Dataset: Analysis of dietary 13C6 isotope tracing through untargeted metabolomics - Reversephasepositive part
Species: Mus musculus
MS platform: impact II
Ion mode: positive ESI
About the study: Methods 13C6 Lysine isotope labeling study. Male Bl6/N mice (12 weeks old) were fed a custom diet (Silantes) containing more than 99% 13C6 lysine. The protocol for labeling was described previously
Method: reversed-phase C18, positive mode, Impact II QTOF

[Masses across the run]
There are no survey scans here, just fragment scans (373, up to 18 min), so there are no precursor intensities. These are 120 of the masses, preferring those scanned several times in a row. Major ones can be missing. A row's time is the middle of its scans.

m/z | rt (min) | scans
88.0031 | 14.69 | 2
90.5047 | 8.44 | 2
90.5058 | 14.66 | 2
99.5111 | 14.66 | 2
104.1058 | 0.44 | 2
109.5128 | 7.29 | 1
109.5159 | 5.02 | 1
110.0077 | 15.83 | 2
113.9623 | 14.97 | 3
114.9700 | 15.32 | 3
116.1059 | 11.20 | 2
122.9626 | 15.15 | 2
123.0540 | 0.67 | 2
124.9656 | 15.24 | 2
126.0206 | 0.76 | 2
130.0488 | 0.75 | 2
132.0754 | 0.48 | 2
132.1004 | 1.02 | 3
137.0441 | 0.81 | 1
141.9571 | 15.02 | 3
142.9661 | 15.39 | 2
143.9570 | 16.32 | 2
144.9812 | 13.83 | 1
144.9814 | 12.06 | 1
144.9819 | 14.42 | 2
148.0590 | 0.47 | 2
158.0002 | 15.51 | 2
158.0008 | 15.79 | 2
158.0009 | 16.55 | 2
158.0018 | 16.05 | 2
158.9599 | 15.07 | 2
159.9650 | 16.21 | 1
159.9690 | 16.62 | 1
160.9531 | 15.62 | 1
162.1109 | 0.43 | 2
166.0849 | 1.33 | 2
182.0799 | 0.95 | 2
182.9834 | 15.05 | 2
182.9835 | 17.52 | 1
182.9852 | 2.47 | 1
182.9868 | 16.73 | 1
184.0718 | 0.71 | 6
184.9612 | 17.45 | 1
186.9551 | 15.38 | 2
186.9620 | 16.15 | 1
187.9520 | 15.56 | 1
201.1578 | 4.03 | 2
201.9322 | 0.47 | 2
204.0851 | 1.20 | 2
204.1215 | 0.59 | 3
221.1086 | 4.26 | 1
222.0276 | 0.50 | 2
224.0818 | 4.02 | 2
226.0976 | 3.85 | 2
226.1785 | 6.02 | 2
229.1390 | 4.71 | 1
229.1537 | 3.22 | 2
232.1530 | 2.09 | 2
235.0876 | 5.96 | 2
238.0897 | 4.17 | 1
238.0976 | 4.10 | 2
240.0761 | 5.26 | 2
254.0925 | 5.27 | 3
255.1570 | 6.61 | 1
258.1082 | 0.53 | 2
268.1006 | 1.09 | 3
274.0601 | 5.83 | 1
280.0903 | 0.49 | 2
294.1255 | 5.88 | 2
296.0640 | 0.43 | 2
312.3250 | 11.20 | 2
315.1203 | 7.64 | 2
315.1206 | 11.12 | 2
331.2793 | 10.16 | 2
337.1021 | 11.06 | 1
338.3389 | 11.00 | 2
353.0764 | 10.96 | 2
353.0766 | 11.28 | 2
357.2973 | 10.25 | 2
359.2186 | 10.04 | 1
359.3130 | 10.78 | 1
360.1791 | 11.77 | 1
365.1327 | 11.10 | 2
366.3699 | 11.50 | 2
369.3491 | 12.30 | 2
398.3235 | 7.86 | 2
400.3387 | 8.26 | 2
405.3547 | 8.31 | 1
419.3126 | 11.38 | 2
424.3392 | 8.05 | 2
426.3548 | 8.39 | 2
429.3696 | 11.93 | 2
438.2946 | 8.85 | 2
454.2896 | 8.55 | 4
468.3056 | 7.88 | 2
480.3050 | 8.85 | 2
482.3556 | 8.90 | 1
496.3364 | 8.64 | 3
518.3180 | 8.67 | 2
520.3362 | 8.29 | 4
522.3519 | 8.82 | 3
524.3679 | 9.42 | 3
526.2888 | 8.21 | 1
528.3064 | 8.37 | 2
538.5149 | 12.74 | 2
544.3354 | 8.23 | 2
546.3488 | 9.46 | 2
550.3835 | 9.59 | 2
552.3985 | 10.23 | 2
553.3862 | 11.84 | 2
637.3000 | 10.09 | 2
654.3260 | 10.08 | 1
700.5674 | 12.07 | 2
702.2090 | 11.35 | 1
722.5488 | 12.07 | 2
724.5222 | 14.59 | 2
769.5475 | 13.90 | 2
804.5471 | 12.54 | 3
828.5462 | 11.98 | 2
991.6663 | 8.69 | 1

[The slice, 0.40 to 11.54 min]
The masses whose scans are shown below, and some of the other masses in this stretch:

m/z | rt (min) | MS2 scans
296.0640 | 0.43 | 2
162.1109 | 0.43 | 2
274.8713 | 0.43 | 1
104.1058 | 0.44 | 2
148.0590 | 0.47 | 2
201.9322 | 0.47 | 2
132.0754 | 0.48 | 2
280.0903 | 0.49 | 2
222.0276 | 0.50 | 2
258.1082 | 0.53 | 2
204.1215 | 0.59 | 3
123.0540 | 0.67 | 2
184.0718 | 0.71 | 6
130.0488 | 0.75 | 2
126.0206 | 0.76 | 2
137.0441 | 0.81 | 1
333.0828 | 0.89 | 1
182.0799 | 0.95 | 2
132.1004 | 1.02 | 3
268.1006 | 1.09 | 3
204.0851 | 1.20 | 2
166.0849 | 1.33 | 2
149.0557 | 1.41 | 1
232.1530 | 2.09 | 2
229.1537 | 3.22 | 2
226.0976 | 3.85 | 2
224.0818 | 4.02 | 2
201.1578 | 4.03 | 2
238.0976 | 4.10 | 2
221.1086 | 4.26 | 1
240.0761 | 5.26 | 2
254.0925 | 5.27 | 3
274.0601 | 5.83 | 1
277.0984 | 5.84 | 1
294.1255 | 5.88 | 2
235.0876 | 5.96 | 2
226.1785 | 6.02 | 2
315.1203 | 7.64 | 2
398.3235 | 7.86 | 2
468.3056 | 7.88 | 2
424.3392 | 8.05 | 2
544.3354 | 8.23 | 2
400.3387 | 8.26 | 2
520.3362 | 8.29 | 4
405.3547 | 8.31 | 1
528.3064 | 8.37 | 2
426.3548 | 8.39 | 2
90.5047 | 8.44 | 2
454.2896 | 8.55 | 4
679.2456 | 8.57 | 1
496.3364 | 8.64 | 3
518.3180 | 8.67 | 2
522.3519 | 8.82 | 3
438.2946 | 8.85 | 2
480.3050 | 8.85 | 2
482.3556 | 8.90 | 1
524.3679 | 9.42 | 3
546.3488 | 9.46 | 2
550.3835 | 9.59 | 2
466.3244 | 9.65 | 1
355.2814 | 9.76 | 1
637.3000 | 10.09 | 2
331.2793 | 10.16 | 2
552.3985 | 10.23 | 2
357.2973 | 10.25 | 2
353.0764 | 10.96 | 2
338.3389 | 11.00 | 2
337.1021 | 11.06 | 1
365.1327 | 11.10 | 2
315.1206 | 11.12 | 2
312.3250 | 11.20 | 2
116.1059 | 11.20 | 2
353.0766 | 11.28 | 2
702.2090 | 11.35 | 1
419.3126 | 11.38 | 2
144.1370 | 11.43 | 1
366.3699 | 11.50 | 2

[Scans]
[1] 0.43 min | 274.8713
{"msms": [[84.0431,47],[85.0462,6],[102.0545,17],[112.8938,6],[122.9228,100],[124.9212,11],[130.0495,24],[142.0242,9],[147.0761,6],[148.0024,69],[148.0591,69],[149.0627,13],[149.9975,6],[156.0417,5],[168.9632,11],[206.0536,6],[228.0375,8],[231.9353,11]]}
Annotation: No confident formula. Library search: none.

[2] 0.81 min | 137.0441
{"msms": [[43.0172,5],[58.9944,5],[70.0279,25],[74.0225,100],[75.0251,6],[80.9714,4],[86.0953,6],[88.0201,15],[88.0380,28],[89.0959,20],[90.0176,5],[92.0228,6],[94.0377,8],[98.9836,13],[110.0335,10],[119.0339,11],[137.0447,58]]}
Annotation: Ion C5H5N4O+, likely [M+H]+ of C5H4N4O; structure open.
Ranked candidates for C5H4N4O [M+H]+: Hypoxanthine, Oc1ncnc2nc[nH]c12 0.26 | Allopurinol, Oc1ncnc2n[nH]cc12 0.23 | 8H-purin-2-ol, Oc1ncc2c(n1)=NCN=2 0.13 | 1H-imidazo[4,5-d][1,2,6]oxadiazepine, C1=NOC=Nc2nc[nH]c21 0.03 | not listed 0.35
Peak assignments: m/z 137.0447 precursor | m/z 119.0339 C5H3N4+ loss of H2O | m/z 110.0335 C4H4N3O+ loss of HCN | m/z 92.0228 C4H2N3+ loss of CH3NO | m/z 70.0279 C3H4NO+ loss of C2HN3 | m/z 43.0172 C2H3O+ loss of C3H2N4

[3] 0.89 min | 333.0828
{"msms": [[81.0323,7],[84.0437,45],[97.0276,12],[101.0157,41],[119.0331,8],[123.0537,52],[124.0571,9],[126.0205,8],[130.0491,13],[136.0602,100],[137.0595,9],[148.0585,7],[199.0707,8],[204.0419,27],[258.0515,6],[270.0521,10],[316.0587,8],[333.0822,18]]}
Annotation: Fragments with one fitting formula: 130.0491 C5H8NO3+, 97.0276 C5H5O2+, 84.0437 C4H6NO+. No confident formula. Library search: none.

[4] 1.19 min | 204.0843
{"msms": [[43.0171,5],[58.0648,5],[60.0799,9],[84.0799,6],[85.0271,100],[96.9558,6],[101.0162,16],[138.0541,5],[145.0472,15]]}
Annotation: The ion is C8H14NO5+.
Peak assignments: m/z 145.0472 C6H9O4+ loss of C2H5NO | m/z 138.0541 C7H8NO2+ | m/z 85.0271 C4H5O2+ loss of C4H9NO3 | m/z 84.0799 C5H10N+ loss of C3H4O5 | m/z 60.0799 C3H10N+ loss of C5H4O5 | m/z 58.0648 C3H8N+ loss of C5H6O5 | m/z 43.0171 C2H3O+ loss of C6H11NO4

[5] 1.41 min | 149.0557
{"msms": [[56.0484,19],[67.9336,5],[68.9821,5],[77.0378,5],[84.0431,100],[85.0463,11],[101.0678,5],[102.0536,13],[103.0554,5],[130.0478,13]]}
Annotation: Fragments with one fitting formula: 102.0536 C4H8NO2+, 84.0431 C4H6NO+, 77.0378 C6H5+. No confident formula. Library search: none.

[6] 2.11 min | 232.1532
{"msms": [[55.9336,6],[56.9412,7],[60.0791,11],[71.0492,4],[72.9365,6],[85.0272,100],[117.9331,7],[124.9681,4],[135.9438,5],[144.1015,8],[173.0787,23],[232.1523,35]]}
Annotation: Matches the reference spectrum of CAR 4:0: C11H22NO4, ion [M]+. Branching and the place of the chain on the backbone are not determined. Belongs to acylcarnitine.
Peak assignments: m/z 232.1523 precursor | m/z 173.0787 C8H13O4+ loss of C3H9N | m/z 85.0272 C4H5O2+ loss of C7H17NO2 | m/z 71.0492 C4H7O+ loss of C7H15NO3 | m/z 60.0791 C3H10N+ loss of C8H12O4

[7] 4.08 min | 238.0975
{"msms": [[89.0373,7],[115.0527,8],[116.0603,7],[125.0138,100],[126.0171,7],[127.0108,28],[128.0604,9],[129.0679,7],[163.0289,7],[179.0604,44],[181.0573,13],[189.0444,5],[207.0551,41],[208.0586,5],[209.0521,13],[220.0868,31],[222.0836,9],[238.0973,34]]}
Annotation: C13H16ClNO, seen as [M+H]+; assigned to Ketamine, CNC1(c2ccccc2Cl)CCCCC1=O. Likely class: Benzene and substituted derivatives.
Ranked candidates for C13H16ClNO [M+H]+: Ketamine, CNC1(c2ccccc2Cl)CCCCC1=O 0.91 | not listed 0.09
Peak assignments: m/z 238.0973 precursor | m/z 220.0868 C13H15ClN+ loss of H2O | m/z 207.0551 C12H12ClO+ loss of CH5N | m/z 189.0444 C12H10Cl+ | m/z 179.0604 C11H12Cl+ loss of C2H5NO | m/z 163.0289 C10H8Cl+ loss of C3H9NO | m/z 129.0679 C10H9+ loss of C3H8ClNO | m/z 125.0138 C7H6Cl+ chlorobenzyl | m/z 115.0527 C9H7+ loss of C4H10ClNO | m/z 89.0373 C7H5+ loss of C6H12ClNO

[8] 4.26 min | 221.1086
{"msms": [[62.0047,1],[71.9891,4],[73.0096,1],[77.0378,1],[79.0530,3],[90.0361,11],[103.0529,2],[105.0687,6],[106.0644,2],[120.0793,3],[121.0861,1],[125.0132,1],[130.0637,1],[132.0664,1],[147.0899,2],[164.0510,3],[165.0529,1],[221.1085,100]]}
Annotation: [M+H]+ of Xylazine (C12H16N2S); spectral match. Cc1cccc(C)c1NC1=NCCCS1. (Benzenoids > Benzene and substituted derivatives).
Peak assignments: m/z 221.1085 precursor | m/z 164.0510 C9H10NS+ loss of C3H7N | m/z 147.0899 C9H11N2+ loss of C3H6S | m/z 130.0637 C9H8N+ loss of C3H9NS | m/z 120.0793 C8H10N+ (*Nc1c(C)cccc1C) | m/z 106.0644 C7H8N+ loss of C5H9NS | m/z 105.0687 C8H9+ (*c1c(C)cccc1C) | m/z 103.0529 C8H7+ loss of C4H10N2S | m/z 90.0361 C3H8NS+ loss of C9H9N | m/z 79.0530 C6H7+ loss of C6H10N2S | m/z 73.0096 C3H5S+ loss of C9H12N2 | m/z 71.9891 C2H2NS+ loss of C10H15N | m/z 62.0047 CH4NS+ loss of C11H13N

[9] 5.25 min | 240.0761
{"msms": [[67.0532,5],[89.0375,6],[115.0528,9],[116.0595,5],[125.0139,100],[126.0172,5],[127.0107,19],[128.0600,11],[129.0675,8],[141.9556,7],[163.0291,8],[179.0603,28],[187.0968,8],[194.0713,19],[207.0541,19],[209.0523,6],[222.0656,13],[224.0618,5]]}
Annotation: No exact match. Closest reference: Norketamine, NC1(c2ccccc2Cl)CCCCC1=O ([M+H]+ 224.0837), shifted by +15.9949 (+O). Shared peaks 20, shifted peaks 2. Likely C12H14ClNO2, observed as [M+H]+. The link is tentative.
Peak assignments: m/z 222.0656 C12H13ClNO+ loss of H2O | m/z 179.0603 C11H12Cl+ loss of CH3NO2 | m/z 163.0291 C10H8Cl+ loss of C2H7NO2 | m/z 129.0675 C10H9+ loss of C2H6ClNO2 | m/z 128.0600 C10H8+• | m/z 125.0139 C7H6Cl+ loss of C5H9NO2 | m/z 115.0528 C9H7+ loss of C3H8ClNO2 | m/z 67.0532 C5H7+ loss of C7H8ClNO2

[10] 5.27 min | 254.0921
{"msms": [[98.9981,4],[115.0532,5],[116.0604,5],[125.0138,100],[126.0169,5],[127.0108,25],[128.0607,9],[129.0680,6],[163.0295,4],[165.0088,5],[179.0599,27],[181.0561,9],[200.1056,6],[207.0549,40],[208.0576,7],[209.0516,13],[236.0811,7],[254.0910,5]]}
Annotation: The ion is C13H17ClNO2+. Likely class: Benzene and substituted derivatives.
Peak assignments: m/z 254.0910 precursor | m/z 236.0811 C13H15ClNO+ loss of H2O | m/z 207.0549 C12H12ClO+ loss of CH5NO | m/z 200.1056 C13H14NO+ | m/z 179.0599 C11H12Cl+ loss of C2H5NO2 | m/z 165.0088 C9H6ClO+ loss of C4H11NO | m/z 163.0295 C10H8Cl+ loss of C3H9NO2 | m/z 129.0680 C10H9+ loss of C3H8ClNO2 | m/z 125.0138 C7H6Cl+ loss of C6H11NO2 | m/z 115.0532 C9H7+ loss of C4H10ClNO2 | m/z 98.9981 C5H4Cl+ loss of C8H13NO2

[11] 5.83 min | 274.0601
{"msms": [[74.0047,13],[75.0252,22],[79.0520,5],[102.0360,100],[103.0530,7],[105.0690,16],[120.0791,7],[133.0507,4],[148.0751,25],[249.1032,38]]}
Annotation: Best ion formula, uncertain: C13H14ClNNaO2+. Another ion of the same compound would help confirm this. Much of the strong signal is not assigned to this ion.

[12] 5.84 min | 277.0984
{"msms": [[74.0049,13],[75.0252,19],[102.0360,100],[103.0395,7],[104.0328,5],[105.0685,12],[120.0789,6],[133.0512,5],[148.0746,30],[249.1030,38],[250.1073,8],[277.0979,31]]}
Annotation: The ion is C14H17N2O2S+. Likely class: Azolidines.
Peak assignments: m/z 277.0979 precursor | m/z 249.1030 C13H17N2OS+ loss of CO | m/z 148.0746 C9H10NO+ loss of C5H7NOS | m/z 120.0789 C8H10N+ loss of C6H7NO2S | m/z 105.0685 C8H9+ loss of C6H8N2O2S | m/z 102.0360 C4H8NS+ loss of C10H9NO2 | m/z 75.0252 C3H7S+ | m/z 74.0049 C2H4NS+

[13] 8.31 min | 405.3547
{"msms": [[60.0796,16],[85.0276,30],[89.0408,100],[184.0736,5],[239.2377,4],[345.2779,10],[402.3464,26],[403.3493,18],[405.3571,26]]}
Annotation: Fragments with one fitting formula: 85.0276 C4H5O2+, 60.0796 C3H10N+. No confident formula. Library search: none.

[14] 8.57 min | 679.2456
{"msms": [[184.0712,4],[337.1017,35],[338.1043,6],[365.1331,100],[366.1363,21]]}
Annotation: Tentative formulas, best first: C35H39N2O12+ 0.08. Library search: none.

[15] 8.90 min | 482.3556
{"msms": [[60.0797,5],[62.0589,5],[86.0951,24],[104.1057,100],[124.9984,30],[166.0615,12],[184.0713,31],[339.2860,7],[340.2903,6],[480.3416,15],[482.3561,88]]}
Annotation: Probably LPC O-16:0, C24H52NO6P, as [M+H]+.
Peak assignments: m/z 482.3561 precursor | m/z 339.2860 C21H39O3+ | m/z 184.0713 C5H15NO4P+ | m/z 166.0615 C5H13NO3P+ | m/z 124.9984 C2H6O4P+ | m/z 104.1057 C5H14NO+ | m/z 86.0951 C5H12N+ | m/z 62.0589 C2H8NO+ | m/z 60.0797 C3H10N+

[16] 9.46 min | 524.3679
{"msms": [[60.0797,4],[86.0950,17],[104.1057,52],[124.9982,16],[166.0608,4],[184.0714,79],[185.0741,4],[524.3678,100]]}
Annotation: Lipid: LPC 18:0 (C26H54NO7P, [M+H]+). The spectrum gives chain length, not branching or attachment site.
Peak assignments: m/z 524.3678 precursor | m/z 184.0714 C5H15NO4P+ | m/z 166.0608 C5H13NO3P+ | m/z 124.9982 C2H6O4P+ | m/z 104.1057 C5H14NO+ | m/z 86.0950 C5H12N+ | m/z 60.0797 C3H10N+

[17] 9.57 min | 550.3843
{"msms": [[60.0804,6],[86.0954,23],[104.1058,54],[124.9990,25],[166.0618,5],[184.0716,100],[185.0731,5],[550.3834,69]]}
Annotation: Fragments are those of a lysophosphatidylcholine. Mass fits LPC 20:1, C28H56NO7P, as [M+H]+.
Peak assignments: m/z 550.3834 precursor | m/z 184.0716 C5H15NO4P+ | m/z 166.0618 C5H13NO3P+ | m/z 124.9990 C2H6O4P+ | m/z 104.1058 C5H14NO+ | m/z 86.0954 C5H12N+ | m/z 60.0804 C3H10N+

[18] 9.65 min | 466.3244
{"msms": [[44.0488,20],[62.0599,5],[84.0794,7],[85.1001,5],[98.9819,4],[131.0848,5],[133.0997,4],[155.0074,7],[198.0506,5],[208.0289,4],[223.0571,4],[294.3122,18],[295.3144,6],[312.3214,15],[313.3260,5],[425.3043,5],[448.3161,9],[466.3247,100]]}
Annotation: Probably LPE O-18:1, C23H48NO6P, as [M+H]+.
Peak assignments: m/z 466.3247 precursor | m/z 448.3161 C23H47NO5P+ loss of H2O | m/z 312.3214 C20H42NO+ loss of C3H7O5P | m/z 294.3122 C20H40N+ loss of C3H9O6P | m/z 198.0506 C5H13NO5P+ | m/z 133.0997 C10H13+ | m/z 131.0848 C10H11+ | m/z 85.1001 C6H13+ | m/z 84.0794 C5H10N+ | m/z 62.0599 C2H8NO+ | m/z 44.0488 C2H6N+

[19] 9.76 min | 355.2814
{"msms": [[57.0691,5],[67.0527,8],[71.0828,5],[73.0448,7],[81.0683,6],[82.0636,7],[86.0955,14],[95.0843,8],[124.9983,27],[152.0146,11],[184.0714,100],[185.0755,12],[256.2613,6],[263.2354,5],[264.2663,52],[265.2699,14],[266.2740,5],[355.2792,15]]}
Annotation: Fragments with one fitting formula: 95.0843 C7H11+, 86.0955 C5H12N+, 82.0636 C5H8N+, 81.0683 C6H9+, 67.0527 C5H7+, 57.0691 C4H9+. No confident formula. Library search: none.

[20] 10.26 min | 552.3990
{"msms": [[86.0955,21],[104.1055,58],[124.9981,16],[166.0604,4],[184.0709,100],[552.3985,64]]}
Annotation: [M+H]+ of LPC 20:0, C28H58NO7P (rule-based lipid annotation). Branching and the place of the chain on the backbone are not determined.
Peak assignments: m/z 552.3985 precursor | m/z 184.0709 C5H15NO4P+ | m/z 166.0604 C5H13NO3P+ | m/z 124.9981 C2H6O4P+ | m/z 104.1055 C5H14NO+ | m/z 86.0955 C5H12N+

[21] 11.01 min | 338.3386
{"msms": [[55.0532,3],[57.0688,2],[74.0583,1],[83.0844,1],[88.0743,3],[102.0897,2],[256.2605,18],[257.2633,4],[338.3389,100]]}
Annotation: [M+H]+ of C22H43NO; probably N-cyclohexylhexadecanamide, CCCCCCCCCCCCCCCC(=O)NC1CCCCC1 or a near isomer. Likely class: Fatty Acyls.
Peak assignments: m/z 338.3389 precursor | m/z 256.2605 C16H34NO+ loss of C6H10 | m/z 102.0897 C5H12NO+ | m/z 88.0743 C4H10NO+ | m/z 83.0844 C6H11+ | m/z 74.0583 C3H8NO+ | m/z 57.0688 C4H9+ | m/z 55.0532 C4H7+

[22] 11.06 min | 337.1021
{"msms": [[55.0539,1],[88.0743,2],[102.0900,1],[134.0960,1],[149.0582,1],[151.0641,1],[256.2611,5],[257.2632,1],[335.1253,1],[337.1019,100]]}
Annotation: The ion is C18H18NaO5+. Another ion of the same compound would help confirm this.

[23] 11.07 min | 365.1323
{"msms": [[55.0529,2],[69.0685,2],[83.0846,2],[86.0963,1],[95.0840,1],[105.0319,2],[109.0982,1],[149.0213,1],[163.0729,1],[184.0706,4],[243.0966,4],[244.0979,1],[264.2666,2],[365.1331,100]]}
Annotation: Fragments with one fitting formula: 95.0840 C7H11+, 86.0963 C5H12N+, 83.0846 C6H11+, 69.0685 C5H9+, 55.0529 C4H7+. No confident formula. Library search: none.

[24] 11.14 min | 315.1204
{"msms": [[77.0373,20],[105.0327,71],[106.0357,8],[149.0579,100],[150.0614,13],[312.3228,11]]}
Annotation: [M+H]+ of C18H18O5; probably Diethylene glycol dibenzoate, O=C(OCCOCCOC(=O)c1ccccc1)c1ccccc1 or a near isomer.
Ranked candidates for C18H18O5 [M+H]+: Diethylene glycol dibenzoate, O=C(OCCOCCOC(=O)c1ccccc1)c1ccccc1 0.48 | not listed 0.52
Peak assignments: m/z 149.0579 C9H9O2+ loss of C9H10O3 | m/z 105.0327 C7H5O+ | m/z 77.0373 C6H5+

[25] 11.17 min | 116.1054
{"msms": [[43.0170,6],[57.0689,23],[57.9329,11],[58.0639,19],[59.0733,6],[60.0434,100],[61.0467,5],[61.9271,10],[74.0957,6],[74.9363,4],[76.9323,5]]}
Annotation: Best ion formula, uncertain: C6H14NO+.
Ranked candidates for C6H13NO [M+H]+: N-(2-Methylpropyl)acetamide, CC(=O)NCC(C)C 0.11 | not listed 0.89
Peak assignments: m/z 74.0957 C4H12N+ loss of C2H2O | m/z 60.0434 C2H6NO+ loss of C4H8 | m/z 58.0639 C3H8N+ loss of C3H6O | m/z 57.0689 C4H9+ loss of C2H5NO | m/z 43.0170 C2H3O+ loss of C4H11N

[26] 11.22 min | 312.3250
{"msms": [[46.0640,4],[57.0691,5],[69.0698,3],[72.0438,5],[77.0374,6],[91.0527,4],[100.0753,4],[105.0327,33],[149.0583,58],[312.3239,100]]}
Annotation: Fragments with one fitting formula: 100.0753 C5H10NO+, 91.0527 C7H7+, 77.0374 C6H5+, 72.0438 C3H6NO+, 69.0698 C5H9+, 57.0691 C4H9+, 46.0640 C2H8N+. No confident formula. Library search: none.

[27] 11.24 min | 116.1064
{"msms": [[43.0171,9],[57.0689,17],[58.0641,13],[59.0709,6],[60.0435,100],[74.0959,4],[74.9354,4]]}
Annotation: The ion is C6H14NO+.
Peak assignments: m/z 74.0959 C4H12N+ loss of C2H2O | m/z 60.0435 C2H6NO+ loss of C4H8 | m/z 58.0641 C3H8N+ loss of C3H6O | m/z 57.0689 C4H9+ loss of C2H5NO | m/z 43.0171 C2H3O+ loss of C4H11N

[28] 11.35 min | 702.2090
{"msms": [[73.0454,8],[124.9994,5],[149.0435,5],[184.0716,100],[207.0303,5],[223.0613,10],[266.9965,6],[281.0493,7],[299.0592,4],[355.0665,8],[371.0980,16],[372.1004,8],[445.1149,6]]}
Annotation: Likely siloxane background ion. A better scan would help confirm this.

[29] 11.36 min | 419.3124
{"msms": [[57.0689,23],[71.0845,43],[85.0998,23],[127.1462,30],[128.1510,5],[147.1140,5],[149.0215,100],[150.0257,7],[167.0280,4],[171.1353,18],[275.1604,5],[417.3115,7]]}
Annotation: The ion is C26H43O4+. Likely class: Benzene and substituted derivatives.
Peak assignments: m/z 275.1604 C17H23O3+ loss of C9H20O | m/z 171.1353 C10H19O2+ | m/z 149.0215 C8H5O3+ | m/z 127.1462 C9H19+ | m/z 85.0998 C6H13+ | m/z 71.0845 C5H11+ | m/z 57.0689 C4H9+

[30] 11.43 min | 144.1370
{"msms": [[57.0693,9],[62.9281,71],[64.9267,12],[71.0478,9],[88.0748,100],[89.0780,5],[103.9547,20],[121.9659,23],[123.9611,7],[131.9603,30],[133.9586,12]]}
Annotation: Ion C8H18NO+, likely [M+H]+ of C8H17NO; structure open. Much of the strong signal is not assigned to this ion.

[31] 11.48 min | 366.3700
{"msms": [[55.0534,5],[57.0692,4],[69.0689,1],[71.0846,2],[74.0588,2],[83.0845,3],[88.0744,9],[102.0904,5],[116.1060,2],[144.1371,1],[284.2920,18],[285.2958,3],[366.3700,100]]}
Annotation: Tentatively N-cyclohexyloctadecanamide, CCCCCCCCCCCCCCCCCC(=O)NC1CCCCC1 or a related isomer (C24H47NO, [M+H]+).
Peak assignments: m/z 366.3700 precursor | m/z 284.2920 C18H38NO+ loss of C6H10 | m/z 144.1371 C8H18NO+ | m/z 116.1060 C6H14NO+ | m/z 102.0904 C5H12NO+ | m/z 88.0744 C4H10NO+ | m/z 83.0845 C6H11+ | m/z 74.0588 C3H8NO+ | m/z 71.0846 C5H11+ | m/z 69.0689 C5H9+ | m/z 57.0692 C4H9+ | m/z 55.0534 C4H7+

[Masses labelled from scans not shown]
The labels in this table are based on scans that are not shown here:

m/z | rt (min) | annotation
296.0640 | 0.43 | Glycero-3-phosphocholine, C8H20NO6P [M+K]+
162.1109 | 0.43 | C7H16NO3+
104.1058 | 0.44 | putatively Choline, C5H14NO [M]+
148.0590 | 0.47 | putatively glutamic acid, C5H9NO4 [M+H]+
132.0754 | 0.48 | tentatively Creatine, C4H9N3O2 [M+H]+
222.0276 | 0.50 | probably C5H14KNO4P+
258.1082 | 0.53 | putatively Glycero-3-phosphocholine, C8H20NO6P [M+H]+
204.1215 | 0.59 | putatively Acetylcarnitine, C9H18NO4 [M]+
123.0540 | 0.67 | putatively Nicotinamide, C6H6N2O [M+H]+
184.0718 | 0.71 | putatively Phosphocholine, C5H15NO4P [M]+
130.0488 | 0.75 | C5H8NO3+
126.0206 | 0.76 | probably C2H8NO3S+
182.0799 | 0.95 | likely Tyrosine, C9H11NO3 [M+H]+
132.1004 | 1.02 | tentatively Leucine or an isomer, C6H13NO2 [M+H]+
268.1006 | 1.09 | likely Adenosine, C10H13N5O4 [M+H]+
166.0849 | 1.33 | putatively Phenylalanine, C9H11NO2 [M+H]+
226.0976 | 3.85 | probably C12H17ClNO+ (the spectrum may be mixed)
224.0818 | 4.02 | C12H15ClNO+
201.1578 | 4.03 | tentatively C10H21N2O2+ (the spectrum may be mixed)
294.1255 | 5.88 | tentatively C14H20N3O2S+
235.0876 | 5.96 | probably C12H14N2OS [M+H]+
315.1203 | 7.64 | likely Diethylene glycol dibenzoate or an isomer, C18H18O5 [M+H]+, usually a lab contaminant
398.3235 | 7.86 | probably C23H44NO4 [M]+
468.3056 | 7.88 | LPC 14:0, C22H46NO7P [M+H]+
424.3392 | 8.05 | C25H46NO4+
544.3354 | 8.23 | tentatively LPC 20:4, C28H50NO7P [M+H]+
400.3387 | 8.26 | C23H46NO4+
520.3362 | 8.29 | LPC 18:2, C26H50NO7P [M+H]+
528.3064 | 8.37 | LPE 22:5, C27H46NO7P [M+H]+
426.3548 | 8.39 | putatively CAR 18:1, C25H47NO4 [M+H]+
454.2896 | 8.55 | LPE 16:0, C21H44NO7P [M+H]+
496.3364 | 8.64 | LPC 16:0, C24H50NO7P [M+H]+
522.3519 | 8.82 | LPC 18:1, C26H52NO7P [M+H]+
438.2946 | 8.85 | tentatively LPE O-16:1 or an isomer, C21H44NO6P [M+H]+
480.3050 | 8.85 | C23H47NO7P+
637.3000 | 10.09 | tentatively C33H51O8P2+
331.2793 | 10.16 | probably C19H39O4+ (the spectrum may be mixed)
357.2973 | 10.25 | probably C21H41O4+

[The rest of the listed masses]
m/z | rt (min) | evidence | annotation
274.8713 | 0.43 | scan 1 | unassigned
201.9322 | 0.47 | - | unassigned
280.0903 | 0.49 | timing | probably [M+Na]+ of the molecule that gives 258.1082 (putatively Glycero-3-phosphocholine)
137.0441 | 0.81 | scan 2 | probably C5H4N4O [M+H]+
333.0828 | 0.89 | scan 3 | unassigned
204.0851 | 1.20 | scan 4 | C8H14NO5+
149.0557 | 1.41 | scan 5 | unassigned
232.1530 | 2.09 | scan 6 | putatively CAR 4:0, C11H22NO4 [M]+
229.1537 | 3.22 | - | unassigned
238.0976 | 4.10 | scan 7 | Ketamine, C13H16ClNO [M+H]+
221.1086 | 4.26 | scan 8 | putatively Xylazine, C12H16N2S [M+H]+
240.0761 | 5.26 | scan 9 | probably C12H14ClNO2 [M+H]+
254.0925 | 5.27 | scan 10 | C13H17ClNO2+
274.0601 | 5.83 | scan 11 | tentatively C13H14ClNNaO2+ (the spectrum may be mixed)
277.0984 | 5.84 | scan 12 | C14H17N2O2S+
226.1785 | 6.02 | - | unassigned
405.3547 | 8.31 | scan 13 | unassigned
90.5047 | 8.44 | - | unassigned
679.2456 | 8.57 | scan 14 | unassigned
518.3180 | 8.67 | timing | probably [M+Na]+ of the molecule that gives 496.3364 (LPC 16:0)
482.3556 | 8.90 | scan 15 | likely LPC O-16:0, C24H52NO6P [M+H]+
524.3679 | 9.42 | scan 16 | LPC 18:0, C26H54NO7P [M+H]+
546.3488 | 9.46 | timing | probably [M+Na]+ of the molecule that gives 524.3679 (LPC 18:0)
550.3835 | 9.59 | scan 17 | LPC 20:1, C28H56NO7P [M+H]+
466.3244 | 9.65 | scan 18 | likely LPE O-18:1, C23H48NO6P [M+H]+
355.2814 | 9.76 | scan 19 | unassigned
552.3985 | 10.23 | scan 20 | LPC 20:0, C28H58NO7P [M+H]+
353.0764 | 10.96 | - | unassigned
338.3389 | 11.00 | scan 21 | likely N-cyclohexylhexadecanamide or an isomer, C22H43NO [M+H]+, usually a lab contaminant
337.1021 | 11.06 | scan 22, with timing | probably [M+Na]+ of the molecule that gives 315.1206 (likely Diethylene glycol dibenzoate or an isomer), usually a lab contaminant
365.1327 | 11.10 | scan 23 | unassigned
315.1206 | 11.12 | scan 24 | likely Diethylene glycol dibenzoate or an isomer, C18H18O5 [M+H]+, usually a lab contaminant
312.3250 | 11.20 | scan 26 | unassigned
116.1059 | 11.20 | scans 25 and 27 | tentatively C6H14NO+
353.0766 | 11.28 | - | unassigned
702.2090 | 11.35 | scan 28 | probably a siloxane background ion
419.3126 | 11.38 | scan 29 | C26H43O4+
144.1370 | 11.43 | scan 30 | probably C8H17NO [M+H]+ (the spectrum may be mixed)
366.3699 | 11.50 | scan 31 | tentatively N-cyclohexyloctadecanamide or an isomer, C24H47NO [M+H]+, usually a lab contaminant

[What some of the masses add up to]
- At 0.53 min, 2 masses probably come from one molecule, putatively Glycero-3-phosphocholine (C8H20NO6P): 258.1082 [M+H]+ and 280.0903 [M+Na]+.
- At 8.64 min, 2 masses probably come from one molecule, LPC 16:0 (C24H50NO7P): 496.3364 [M+H]+ and 518.3180 [M+Na]+.
- At 9.42 min, 2 masses probably come from one molecule, LPC 18:0 (C26H54NO7P): 524.3679 [M+H]+ and 546.3488 [M+Na]+.
- At 11.12 min, 2 masses probably come from one molecule, likely Diethylene glycol dibenzoate or an isomer (C18H18O5), usually a lab contaminant: 315.1206 [M+H]+ and 337.1021 [M+Na]+.